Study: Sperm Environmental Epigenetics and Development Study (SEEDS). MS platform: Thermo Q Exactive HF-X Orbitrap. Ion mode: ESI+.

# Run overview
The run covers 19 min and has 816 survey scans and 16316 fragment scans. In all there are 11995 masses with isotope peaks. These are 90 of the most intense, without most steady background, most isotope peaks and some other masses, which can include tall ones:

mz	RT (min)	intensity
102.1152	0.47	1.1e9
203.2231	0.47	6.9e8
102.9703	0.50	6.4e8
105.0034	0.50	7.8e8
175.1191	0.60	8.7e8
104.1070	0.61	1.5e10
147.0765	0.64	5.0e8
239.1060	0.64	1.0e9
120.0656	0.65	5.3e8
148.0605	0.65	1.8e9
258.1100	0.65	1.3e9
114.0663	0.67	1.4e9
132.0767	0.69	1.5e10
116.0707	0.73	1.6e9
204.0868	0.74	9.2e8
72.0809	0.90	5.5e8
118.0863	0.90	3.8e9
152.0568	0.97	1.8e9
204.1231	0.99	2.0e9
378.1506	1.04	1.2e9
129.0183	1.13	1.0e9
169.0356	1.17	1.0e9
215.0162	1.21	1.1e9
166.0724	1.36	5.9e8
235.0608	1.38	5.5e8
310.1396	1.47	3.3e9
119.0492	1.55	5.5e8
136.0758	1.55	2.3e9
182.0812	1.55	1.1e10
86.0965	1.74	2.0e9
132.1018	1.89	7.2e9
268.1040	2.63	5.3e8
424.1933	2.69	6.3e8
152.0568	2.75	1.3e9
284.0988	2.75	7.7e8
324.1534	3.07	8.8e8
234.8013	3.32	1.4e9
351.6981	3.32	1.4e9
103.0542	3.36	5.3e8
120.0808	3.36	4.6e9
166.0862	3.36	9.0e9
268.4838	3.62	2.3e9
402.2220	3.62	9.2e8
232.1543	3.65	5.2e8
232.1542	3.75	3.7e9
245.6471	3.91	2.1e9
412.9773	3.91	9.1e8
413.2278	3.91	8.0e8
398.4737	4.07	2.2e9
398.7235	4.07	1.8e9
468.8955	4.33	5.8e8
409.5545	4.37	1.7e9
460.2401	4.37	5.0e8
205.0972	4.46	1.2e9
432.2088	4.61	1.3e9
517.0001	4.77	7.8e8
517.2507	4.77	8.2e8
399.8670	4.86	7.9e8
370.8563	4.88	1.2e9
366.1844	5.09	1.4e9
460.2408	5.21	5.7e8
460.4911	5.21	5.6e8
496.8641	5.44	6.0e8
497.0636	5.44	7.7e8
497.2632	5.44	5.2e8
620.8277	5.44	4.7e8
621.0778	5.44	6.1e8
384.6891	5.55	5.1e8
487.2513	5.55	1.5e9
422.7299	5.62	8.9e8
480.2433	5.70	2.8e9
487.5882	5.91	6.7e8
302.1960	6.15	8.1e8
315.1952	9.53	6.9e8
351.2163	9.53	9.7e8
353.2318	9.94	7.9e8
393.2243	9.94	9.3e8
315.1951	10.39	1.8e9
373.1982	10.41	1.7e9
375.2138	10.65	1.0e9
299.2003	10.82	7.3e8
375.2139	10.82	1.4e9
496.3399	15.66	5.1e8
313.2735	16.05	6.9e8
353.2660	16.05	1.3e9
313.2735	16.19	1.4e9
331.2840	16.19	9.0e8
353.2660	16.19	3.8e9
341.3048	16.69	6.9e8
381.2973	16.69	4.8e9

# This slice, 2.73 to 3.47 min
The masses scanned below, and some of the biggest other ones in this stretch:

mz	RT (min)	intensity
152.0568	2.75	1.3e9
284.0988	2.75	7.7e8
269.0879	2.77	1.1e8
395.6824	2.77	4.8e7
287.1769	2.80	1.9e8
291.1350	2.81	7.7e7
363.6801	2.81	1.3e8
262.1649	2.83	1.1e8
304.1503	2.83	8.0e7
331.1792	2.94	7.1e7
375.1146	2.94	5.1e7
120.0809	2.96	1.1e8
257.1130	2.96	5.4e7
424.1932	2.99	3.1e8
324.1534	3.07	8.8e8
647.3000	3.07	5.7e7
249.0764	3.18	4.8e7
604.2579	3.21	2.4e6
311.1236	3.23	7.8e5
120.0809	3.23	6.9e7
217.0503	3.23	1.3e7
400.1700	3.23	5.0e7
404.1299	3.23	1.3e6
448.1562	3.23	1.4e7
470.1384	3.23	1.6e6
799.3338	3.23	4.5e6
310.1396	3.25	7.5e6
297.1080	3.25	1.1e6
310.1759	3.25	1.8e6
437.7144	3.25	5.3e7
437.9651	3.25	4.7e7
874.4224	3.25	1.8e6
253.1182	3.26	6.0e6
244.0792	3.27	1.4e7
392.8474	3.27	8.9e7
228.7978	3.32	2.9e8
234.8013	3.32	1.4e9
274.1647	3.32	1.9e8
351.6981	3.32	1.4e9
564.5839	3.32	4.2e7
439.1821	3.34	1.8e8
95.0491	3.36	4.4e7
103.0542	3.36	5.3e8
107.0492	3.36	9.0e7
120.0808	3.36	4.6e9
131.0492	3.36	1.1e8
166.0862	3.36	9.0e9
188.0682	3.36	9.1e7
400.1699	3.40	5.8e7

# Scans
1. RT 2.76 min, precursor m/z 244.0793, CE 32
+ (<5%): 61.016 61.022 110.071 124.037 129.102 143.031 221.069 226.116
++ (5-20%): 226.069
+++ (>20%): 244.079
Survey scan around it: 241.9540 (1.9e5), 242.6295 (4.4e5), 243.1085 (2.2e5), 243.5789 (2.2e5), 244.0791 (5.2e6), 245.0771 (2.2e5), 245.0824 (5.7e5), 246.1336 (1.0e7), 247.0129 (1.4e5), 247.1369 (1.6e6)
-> Tentatively N-Acetyl-D-Mannosamine, CC(=O)NC(C=O)C(O)C(O)C(O)CO (C8H15NO6, [M+Na]+). Confidence 0.67.
Fragment ions:
- 124.037 = C4H7NNaO2+ loss of C4H8O4
- 143.031 = C4H8NaO4+ loss of C4H7NO2
- 226.069 = C8H13NNaO5+ loss of H2O
- 244.079 = precursor
Ranked candidates for C8H15NO6 [M+Na]+:
- 0.67 N-Acetyl-D-Mannosamine, CC(=O)NC(C=O)C(O)C(O)C(O)CO
- 0.07 N-acetylglucosamine, CC(=O)NC1C(O)OC(CO)C(O)C1O
- 0.26 other

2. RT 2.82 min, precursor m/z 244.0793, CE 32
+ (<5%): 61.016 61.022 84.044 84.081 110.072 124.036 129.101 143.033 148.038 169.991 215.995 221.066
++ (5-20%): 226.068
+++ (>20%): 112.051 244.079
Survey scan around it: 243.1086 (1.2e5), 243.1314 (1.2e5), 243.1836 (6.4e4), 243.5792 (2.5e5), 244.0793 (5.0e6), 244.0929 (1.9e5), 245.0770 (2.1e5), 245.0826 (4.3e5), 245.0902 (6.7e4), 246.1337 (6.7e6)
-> Ion C8H15NNaO6+, likely [M+Na]+ of C8H15NO6; structure open.

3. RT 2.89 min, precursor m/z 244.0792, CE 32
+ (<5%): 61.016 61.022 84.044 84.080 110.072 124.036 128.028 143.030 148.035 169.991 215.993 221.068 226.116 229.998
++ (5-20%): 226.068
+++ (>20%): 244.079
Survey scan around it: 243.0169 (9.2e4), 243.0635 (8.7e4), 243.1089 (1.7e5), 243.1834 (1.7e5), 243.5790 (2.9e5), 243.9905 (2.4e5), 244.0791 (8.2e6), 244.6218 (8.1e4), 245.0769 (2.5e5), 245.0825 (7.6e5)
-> Ion C8H15NNaO6+, likely [M+Na]+ of C8H15NO6; structure open. This scan alone may not settle the call. Confidence 0.80.
Fragment ions:
- 84.044 = C4H6NO+ loss of C4H9NaO5
- 84.080 = C5H10N+ loss of C3H5NaO6
- 124.036 = C4H7NNaO2+ loss of C4H8O4
- 226.068 = C8H13NNaO5+ loss of H2O
- 244.079 = precursor
Ranked candidates for C8H15NO6 [M+Na]+:
- 0.15 N-Acetyl-D-Mannosamine, CC(=O)NC(C=O)C(O)C(O)C(O)CO
- 0.85 other

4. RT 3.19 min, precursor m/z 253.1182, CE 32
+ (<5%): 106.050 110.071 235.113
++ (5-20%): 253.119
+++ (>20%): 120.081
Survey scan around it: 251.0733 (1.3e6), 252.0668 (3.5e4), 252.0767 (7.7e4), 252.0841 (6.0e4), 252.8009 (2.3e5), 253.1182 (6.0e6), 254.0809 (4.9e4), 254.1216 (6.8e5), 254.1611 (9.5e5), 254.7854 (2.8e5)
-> [M+H]+ of C12H16N2O4; probably H-Phe-Ser-OH, NC(Cc1ccccc1)C(=O)NC(CO)C(=O)O or a near isomer. Confidence 0.79.
Fragment ions:
- 120.081 = C8H10N+ loss of C4H7NO4
- 253.119 = precursor

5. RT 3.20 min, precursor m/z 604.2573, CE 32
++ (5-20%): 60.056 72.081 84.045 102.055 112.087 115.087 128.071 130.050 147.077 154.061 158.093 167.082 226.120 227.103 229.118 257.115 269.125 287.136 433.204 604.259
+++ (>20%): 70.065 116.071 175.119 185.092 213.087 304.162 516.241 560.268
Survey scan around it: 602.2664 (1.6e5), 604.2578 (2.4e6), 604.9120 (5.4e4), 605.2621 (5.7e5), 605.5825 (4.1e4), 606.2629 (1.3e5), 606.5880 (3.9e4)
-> Ion C23H38N7O12+, likely [M+H]+ of C23H37N7O12; structure open. This scan alone may not settle the call. Confidence 0.90.
Fragment ions:
- 70.065 = C4H8N+
- 72.081 = C4H10N+
- 84.045 = C4H6NO+
- 102.055 = C4H8NO2+
- 112.087 = C5H10N3+
- 115.087 = C5H11N2O+
- 116.071 = C5H10NO2+
- 128.071 = C6H10NO2+
- 130.050 = C5H8NO3+
- 147.077 = C5H11N2O3+
- 154.061 = C6H8N3O2+
- 158.093 = C6H12N3O2+
- 167.082 = C8H11N2O2+
- 175.119 = C6H15N4O2+
- 185.092 = C8H13N2O3+
- 213.087 = C9H13N2O4+
- 226.120 = C10H16N3O3+
- 227.103 = C10H15N2O4+
- 229.118 = C10H17N2O4+
- 257.115 = C12H13N6O+
- 269.125 = C11H17N4O4+
- 287.136 = C11H19N4O5+
- 304.162 = C11H22N5O5+
- 516.241 = C20H34N7O9+ loss of C3H4O3
- 560.268 = C22H38N7O10+ loss of CO2
- 604.259 = precursor

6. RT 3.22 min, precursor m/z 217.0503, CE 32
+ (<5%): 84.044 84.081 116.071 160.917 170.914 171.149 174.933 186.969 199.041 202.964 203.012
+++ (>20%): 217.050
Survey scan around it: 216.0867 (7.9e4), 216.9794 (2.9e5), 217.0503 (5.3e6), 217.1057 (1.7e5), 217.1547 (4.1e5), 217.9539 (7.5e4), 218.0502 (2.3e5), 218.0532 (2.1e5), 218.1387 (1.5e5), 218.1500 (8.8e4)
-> Mass differences fit H2O to 199.041. By mass alone: 84.081 C5H10N+, 84.044 C4H6NO+.

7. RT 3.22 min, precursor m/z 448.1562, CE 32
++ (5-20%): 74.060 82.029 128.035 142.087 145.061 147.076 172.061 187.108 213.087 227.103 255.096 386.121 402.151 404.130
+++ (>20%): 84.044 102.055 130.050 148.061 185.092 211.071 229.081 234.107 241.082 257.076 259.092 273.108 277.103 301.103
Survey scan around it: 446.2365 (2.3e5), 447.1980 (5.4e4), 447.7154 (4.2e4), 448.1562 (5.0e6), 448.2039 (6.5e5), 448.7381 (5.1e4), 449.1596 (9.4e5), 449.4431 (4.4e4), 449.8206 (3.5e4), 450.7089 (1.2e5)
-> Ion C17H26N3O11+, likely [M+H]+ of C17H25N3O11; structure open. Confidence 0.97.
Fragment ions:
- 74.060 = C3H8NO+
- 82.029 = C4H4NO+
- 84.044 = C4H6NO+
- 102.055 = C4H8NO2+
- 128.035 = C5H6NO3+
- 130.050 = C5H8NO3+
- 142.087 = C7H12NO2+
- 145.061 = C5H9N2O3+
- 147.076 = C5H11N2O3+
- 148.061 = C5H10NO4+
- 172.061 = C7H10NO4+
- 185.092 = C8H13N2O3+
- 187.108 = C8H15N2O3+
- 211.071 = C9H11N2O4+
- 213.087 = C9H13N2O4+
- 227.103 = C10H15N2O4+
- 229.081 = C9H13N2O5+
- 241.082 = C10H13N2O5+
- 257.076 = C10H13N2O6+ loss of C7H13NO5
- 259.092 = C10H15N2O6+ loss of C7H11NO5
- 273.108 = C11H17N2O6+ loss of C6H9NO5
- 277.103 = C10H17N2O7+ loss of C7H9NO4
- 301.103 = C12H17N2O7+ loss of C5H9NO4
- 386.121 = C15H20N3O9+ loss of C2H6O2
- 402.151 = C16H24N3O9+ loss of CH2O2
- 404.130 = C15H22N3O10+ loss of C2H4O

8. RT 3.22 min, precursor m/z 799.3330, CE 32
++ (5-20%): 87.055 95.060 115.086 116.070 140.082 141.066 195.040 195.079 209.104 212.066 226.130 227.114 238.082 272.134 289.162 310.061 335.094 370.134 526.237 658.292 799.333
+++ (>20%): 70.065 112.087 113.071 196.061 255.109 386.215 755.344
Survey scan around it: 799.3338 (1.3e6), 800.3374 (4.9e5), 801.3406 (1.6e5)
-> Mass differences fit CO2 to 755.344. By mass alone: 141.066 C6H9N2O2+, 140.082 C6H10N3O+, 116.070 C5H10NO2+, 115.086 C5H11N2O+, 113.071 C5H9N2O+, 112.087 C5H10N3+, 95.060 C5H7N2+, 87.055 C3H7N2O+, 70.065 C4H8N+.

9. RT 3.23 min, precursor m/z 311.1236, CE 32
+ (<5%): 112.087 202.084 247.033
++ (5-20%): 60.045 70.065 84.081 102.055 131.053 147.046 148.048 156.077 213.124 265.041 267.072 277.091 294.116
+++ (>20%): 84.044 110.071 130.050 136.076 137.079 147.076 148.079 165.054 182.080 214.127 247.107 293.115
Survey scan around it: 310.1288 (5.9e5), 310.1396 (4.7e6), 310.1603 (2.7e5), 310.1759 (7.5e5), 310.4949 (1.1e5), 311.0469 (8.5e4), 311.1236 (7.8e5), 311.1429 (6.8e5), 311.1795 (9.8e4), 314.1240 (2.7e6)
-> [M+H]+ of C14H18N2O6; probably alpha-Glutamyl-Tyrosine, NC(CCC(=O)O)C(=O)NC(Cc1ccc(O)cc1)C(=O)O or a near isomer. Confidence 0.81. The spectrum may be mixed.
Fragment ions:
- 60.045 = C2H6NO+
- 70.065 = C4H8N+
- 84.044 = C4H6NO+
- 84.081 = C5H10N+
- 102.055 = C4H8NO2+
- 130.050 = C5H8NO3+ loss of C9H11NO3
- 136.076 = C8H10NO+ loss of C6H9NO5
- 147.076 = C5H11N2O3+ loss of C9H8O3
- 165.054 = C9H9O3+ loss of C5H10N2O3
- 182.080 = C9H12NO3+ loss of C5H7NO3
- 213.124 = C10H17N2O3+ loss of C4H2O3
- 247.107 = C13H15N2O3+ loss of CH2O2 + H2O
- 293.115 = C14H17N2O5+ loss of H2O
Ranked candidates for C14H18N2O6 [M+H]+:
- 0.13 alpha-Glutamyl-Tyrosine, NC(CCC(=O)O)C(=O)NC(Cc1ccc(O)cc1)C(=O)O
- 0.87 other

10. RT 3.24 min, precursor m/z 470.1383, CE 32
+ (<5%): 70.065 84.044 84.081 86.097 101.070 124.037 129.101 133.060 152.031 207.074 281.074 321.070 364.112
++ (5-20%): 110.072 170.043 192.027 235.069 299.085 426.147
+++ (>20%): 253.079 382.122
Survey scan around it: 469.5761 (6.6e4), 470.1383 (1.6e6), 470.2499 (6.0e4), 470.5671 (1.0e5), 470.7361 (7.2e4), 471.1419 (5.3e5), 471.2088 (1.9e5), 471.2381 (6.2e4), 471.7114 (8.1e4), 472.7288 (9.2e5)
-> Comes out with scan 7, and together they fit one molecule, C17H25N3O11, as [M+H]+ there and [M+Na]+ here. That would make the ion C17H25N3NaO11+.
Fragment ions:
- 86.097 = C5H12N+
- 110.072 = C5H8N3+
- 170.043 = C5H9NNaO4+
- 192.027 = C7H7NNaO4+
- 235.069 = C9H12N2NaO4+
- 253.079 = C9H14N2NaO5+
- 299.085 = C10H16N2NaO7+ loss of C7H9NO4
- 321.070 = C12H14N2NaO7+ loss of C5H11NO4
- 382.122 = C14H21N3NaO8+ loss of C3H4O3
- 426.147 = C16H25N3NaO9+ loss of CO2

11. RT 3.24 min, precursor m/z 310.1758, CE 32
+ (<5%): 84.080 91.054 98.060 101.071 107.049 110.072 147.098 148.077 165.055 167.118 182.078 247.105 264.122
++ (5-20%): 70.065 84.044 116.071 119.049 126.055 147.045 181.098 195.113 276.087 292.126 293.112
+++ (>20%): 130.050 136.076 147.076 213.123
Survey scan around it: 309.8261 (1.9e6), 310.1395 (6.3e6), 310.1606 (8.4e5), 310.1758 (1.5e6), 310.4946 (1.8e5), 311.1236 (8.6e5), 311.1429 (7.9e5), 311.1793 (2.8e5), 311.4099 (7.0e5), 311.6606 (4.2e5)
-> Composition C15H24N3O4+; not identified further. This scan alone may not settle the call. Confidence 0.98. The spectrum may be mixed.
Fragment ions:
- 70.065 = C4H8N+
- 84.044 = C4H6NO+
- 107.049 = C7H7O+
- 116.071 = C5H10NO2+ loss of C10H14N2O2
- 119.049 = C8H7O+ loss of C7H17N3O3
- 126.055 = C6H8NO2+ loss of C9H16N2O2
- 130.050 = C5H8NO3+ loss of C10H16N2O
- 136.076 = C8H10NO+ loss of C7H14N2O3
- 147.076 = C5H11N2O3+ loss of C10H13NO
- 181.098 = C9H13N2O2+ loss of C6H11NO2
- 195.113 = C10H15N2O2+ loss of C5H9NO2
- 213.123 = C10H17N2O3+ loss of C5H7NO

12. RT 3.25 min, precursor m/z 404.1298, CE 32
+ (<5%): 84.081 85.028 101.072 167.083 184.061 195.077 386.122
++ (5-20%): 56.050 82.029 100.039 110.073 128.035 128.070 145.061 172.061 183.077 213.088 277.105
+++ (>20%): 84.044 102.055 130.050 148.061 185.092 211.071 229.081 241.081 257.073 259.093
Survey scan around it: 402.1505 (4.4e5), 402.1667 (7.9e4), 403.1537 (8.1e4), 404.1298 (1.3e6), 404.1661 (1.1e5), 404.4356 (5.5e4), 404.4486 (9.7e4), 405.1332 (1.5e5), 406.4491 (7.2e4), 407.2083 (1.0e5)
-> Elutes with scan 7, whose fragments include this mass, so it may be a piece formed before the scan. From this scan alone: Best ion formula, uncertain: C15H22N3O10+. Confidence 0.59.
Fragment ions:
- 56.050 = C3H6N+
- 82.029 = C4H4NO+
- 84.044 = C4H6NO+
- 100.039 = C4H6NO2+
- 101.072 = C4H9N2O+
- 102.055 = C4H8NO2+
- 128.035 = C5H6NO3+
- 128.070 = C6H10NO2+
- 130.050 = C5H8NO3+
- 145.061 = C5H9N2O3+
- 148.061 = C5H10NO4+
- 172.061 = C7H10NO4+
- 183.077 = C8H11N2O3+
- 184.061 = C8H10NO4+
- 185.092 = C8H13N2O3+
- 195.077 = C9H11N2O3+
- 211.071 = C9H11N2O4+ loss of C6H11NO6
- 213.088 = C9H13N2O4+ loss of C6H9NO6
- 241.081 = C10H13N2O5+ loss of C5H9NO5
- 259.093 = C10H15N2O6+ loss of C5H7NO4

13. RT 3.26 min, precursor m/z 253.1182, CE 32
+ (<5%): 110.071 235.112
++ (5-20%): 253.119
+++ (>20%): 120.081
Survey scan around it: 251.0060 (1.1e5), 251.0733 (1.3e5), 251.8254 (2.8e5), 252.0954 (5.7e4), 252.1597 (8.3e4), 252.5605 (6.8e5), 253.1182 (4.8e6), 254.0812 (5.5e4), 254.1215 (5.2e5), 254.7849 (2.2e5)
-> [M+H]+ of C12H16N2O4; probably H-Phe-Ser-OH, NC(Cc1ccccc1)C(=O)NC(CO)C(=O)O or a near isomer. Confidence 0.72. Class: Carboxylic acids and derivatives.
Fragment ions:
- 120.081 = C8H10N+ loss of C4H7NO4
- 253.119 = precursor

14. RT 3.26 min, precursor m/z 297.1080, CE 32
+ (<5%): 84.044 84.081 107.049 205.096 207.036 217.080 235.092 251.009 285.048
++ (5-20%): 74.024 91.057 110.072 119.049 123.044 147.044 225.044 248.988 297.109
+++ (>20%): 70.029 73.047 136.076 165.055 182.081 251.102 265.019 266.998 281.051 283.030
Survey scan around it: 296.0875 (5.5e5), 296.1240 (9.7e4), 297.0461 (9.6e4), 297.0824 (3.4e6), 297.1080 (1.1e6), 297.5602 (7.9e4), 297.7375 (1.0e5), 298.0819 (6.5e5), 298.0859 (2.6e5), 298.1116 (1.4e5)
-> Likely siloxane background ion. Confidence 0.95. The spectrum may be mixed.

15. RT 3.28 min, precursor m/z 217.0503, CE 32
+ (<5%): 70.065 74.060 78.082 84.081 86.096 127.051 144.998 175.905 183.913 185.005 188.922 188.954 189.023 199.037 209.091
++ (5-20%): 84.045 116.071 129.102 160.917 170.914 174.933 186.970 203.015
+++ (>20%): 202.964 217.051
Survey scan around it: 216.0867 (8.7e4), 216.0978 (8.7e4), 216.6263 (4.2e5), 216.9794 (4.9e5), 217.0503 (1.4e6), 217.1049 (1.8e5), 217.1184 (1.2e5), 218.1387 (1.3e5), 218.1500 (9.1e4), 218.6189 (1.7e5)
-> By mass alone: 84.081 C5H10N+, 84.045 C4H6NO+, 74.060 C3H8NO+, 70.065 C4H8N+.

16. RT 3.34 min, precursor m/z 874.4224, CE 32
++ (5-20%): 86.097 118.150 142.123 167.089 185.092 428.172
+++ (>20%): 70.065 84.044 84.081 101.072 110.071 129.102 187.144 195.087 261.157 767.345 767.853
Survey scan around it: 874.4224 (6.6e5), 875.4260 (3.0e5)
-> By mass alone: 142.123 C8H16NO+, 129.102 C6H13N2O+, 110.071 C5H8N3+, 101.072 C4H9N2O+, 86.097 C5H12N+, 84.081 C5H10N+, 84.044 C4H6NO+, 70.065 C4H8N+.

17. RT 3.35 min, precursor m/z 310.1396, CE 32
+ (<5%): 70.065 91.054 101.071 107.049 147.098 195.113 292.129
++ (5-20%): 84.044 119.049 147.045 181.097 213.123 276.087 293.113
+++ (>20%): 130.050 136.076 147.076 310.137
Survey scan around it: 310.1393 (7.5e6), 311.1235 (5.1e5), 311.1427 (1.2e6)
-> Composition C14H20N3O5+; not identified further. Confidence 1.00.
Fragment ions:
- 84.044 = C4H6NO+
- 119.049 = C8H7O+ loss of C6H13N3O4
- 130.050 = C5H8NO3+ loss of C9H12N2O2
- 136.076 = C8H10NO+ loss of C6H10N2O4
- 147.076 = C5H11N2O3+ loss of C9H9NO2
- 181.097 = C9H13N2O2+ loss of C5H7NO3
- 213.123 = C10H17N2O3+ loss of C4H3NO2
- 293.113 = C14H17N2O5+ loss of NH3
- 310.137 = precursor

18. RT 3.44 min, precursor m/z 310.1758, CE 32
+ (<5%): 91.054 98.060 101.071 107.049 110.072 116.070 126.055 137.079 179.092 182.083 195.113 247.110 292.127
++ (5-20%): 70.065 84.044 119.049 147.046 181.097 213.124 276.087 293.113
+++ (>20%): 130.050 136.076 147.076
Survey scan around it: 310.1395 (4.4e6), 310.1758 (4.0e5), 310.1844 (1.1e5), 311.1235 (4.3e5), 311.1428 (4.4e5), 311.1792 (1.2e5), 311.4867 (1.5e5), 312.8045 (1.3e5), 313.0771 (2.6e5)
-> Composition C15H24N3O4+; not identified further. Confidence 0.95. Class: Polypeptides. This scan alone may not settle the call. The spectrum may be mixed.
Fragment ions:
- 70.065 = C4H8N+
- 84.044 = C4H6NO+
- 119.049 = C8H7O+ loss of C7H17N3O3
- 130.050 = C5H8NO3+ loss of C10H16N2O
- 136.076 = C8H10NO+ loss of C7H14N2O3
- 147.076 = C5H11N2O3+ loss of C10H13NO
- 181.097 = C9H13N2O2+ loss of C6H11NO2
- 213.124 = C10H17N2O3+ loss of C5H7NO

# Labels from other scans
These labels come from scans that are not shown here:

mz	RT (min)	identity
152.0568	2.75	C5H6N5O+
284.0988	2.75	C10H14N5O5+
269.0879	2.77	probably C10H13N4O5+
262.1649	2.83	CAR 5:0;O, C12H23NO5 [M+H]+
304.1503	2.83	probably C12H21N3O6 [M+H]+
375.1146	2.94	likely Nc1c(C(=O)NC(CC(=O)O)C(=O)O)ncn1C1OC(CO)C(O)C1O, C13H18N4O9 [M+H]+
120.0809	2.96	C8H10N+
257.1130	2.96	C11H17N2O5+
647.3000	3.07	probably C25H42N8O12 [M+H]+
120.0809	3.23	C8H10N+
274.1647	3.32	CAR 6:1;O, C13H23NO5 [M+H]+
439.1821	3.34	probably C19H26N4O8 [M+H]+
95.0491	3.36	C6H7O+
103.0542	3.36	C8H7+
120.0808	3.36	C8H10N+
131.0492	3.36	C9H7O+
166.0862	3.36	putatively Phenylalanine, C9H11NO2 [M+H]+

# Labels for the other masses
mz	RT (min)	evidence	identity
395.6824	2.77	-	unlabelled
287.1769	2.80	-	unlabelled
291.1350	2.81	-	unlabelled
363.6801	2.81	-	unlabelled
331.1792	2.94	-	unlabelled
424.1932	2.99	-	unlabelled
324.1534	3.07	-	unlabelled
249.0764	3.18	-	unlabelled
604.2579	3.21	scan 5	probably C23H37N7O12 [M+H]+
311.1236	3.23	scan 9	likely alpha-Glutamyl-Tyrosine or an isomer, C14H18N2O6 [M+H]+ (the spectrum may be mixed)
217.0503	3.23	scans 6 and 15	unlabelled
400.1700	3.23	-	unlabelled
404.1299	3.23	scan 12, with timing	C15H22N3O10+, probably an in-source fragment of the molecule that gives 448.1562 (C17H25N3O11)
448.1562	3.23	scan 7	probably C17H25N3O11 [M+H]+
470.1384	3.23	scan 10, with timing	probably [M+Na]+ of the molecule that gives 448.1562 (C17H25N3O11)
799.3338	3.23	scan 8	unlabelled
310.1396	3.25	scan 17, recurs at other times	C14H20N3O5+ (perhaps background, or a peak's tail)
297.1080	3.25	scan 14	probably a siloxane background ion
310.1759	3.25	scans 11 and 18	probably C15H24N3O4+ (the spectrum may be mixed)
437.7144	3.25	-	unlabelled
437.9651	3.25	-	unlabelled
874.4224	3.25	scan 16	unlabelled
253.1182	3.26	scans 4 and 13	likely H-Phe-Ser-OH or an isomer, C12H16N2O4 [M+H]+
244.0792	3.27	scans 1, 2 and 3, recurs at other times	tentatively N-Acetyl-D-Mannosamine, C8H15NO6 [M+Na]+ (perhaps background, or a peak's tail)
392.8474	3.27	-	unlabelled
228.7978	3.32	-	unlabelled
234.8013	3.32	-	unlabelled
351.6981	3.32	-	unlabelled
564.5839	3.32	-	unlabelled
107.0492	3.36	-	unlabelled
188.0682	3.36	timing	probably [M+Na]+ of the molecule that gives 166.0862 (putatively Phenylalanine)
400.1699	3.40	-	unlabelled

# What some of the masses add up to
- At 3.23 min, 3 masses probably come from one molecule, C17H25N3O11: 448.1562 [M+H]+, 470.1384 [M+Na]+ and 404.1299 fragment.
- At 3.36 min, 2 masses probably come from one molecule, putatively Phenylalanine (C9H11NO2): 166.0862 [M+H]+ and 188.0682 [M+Na]+.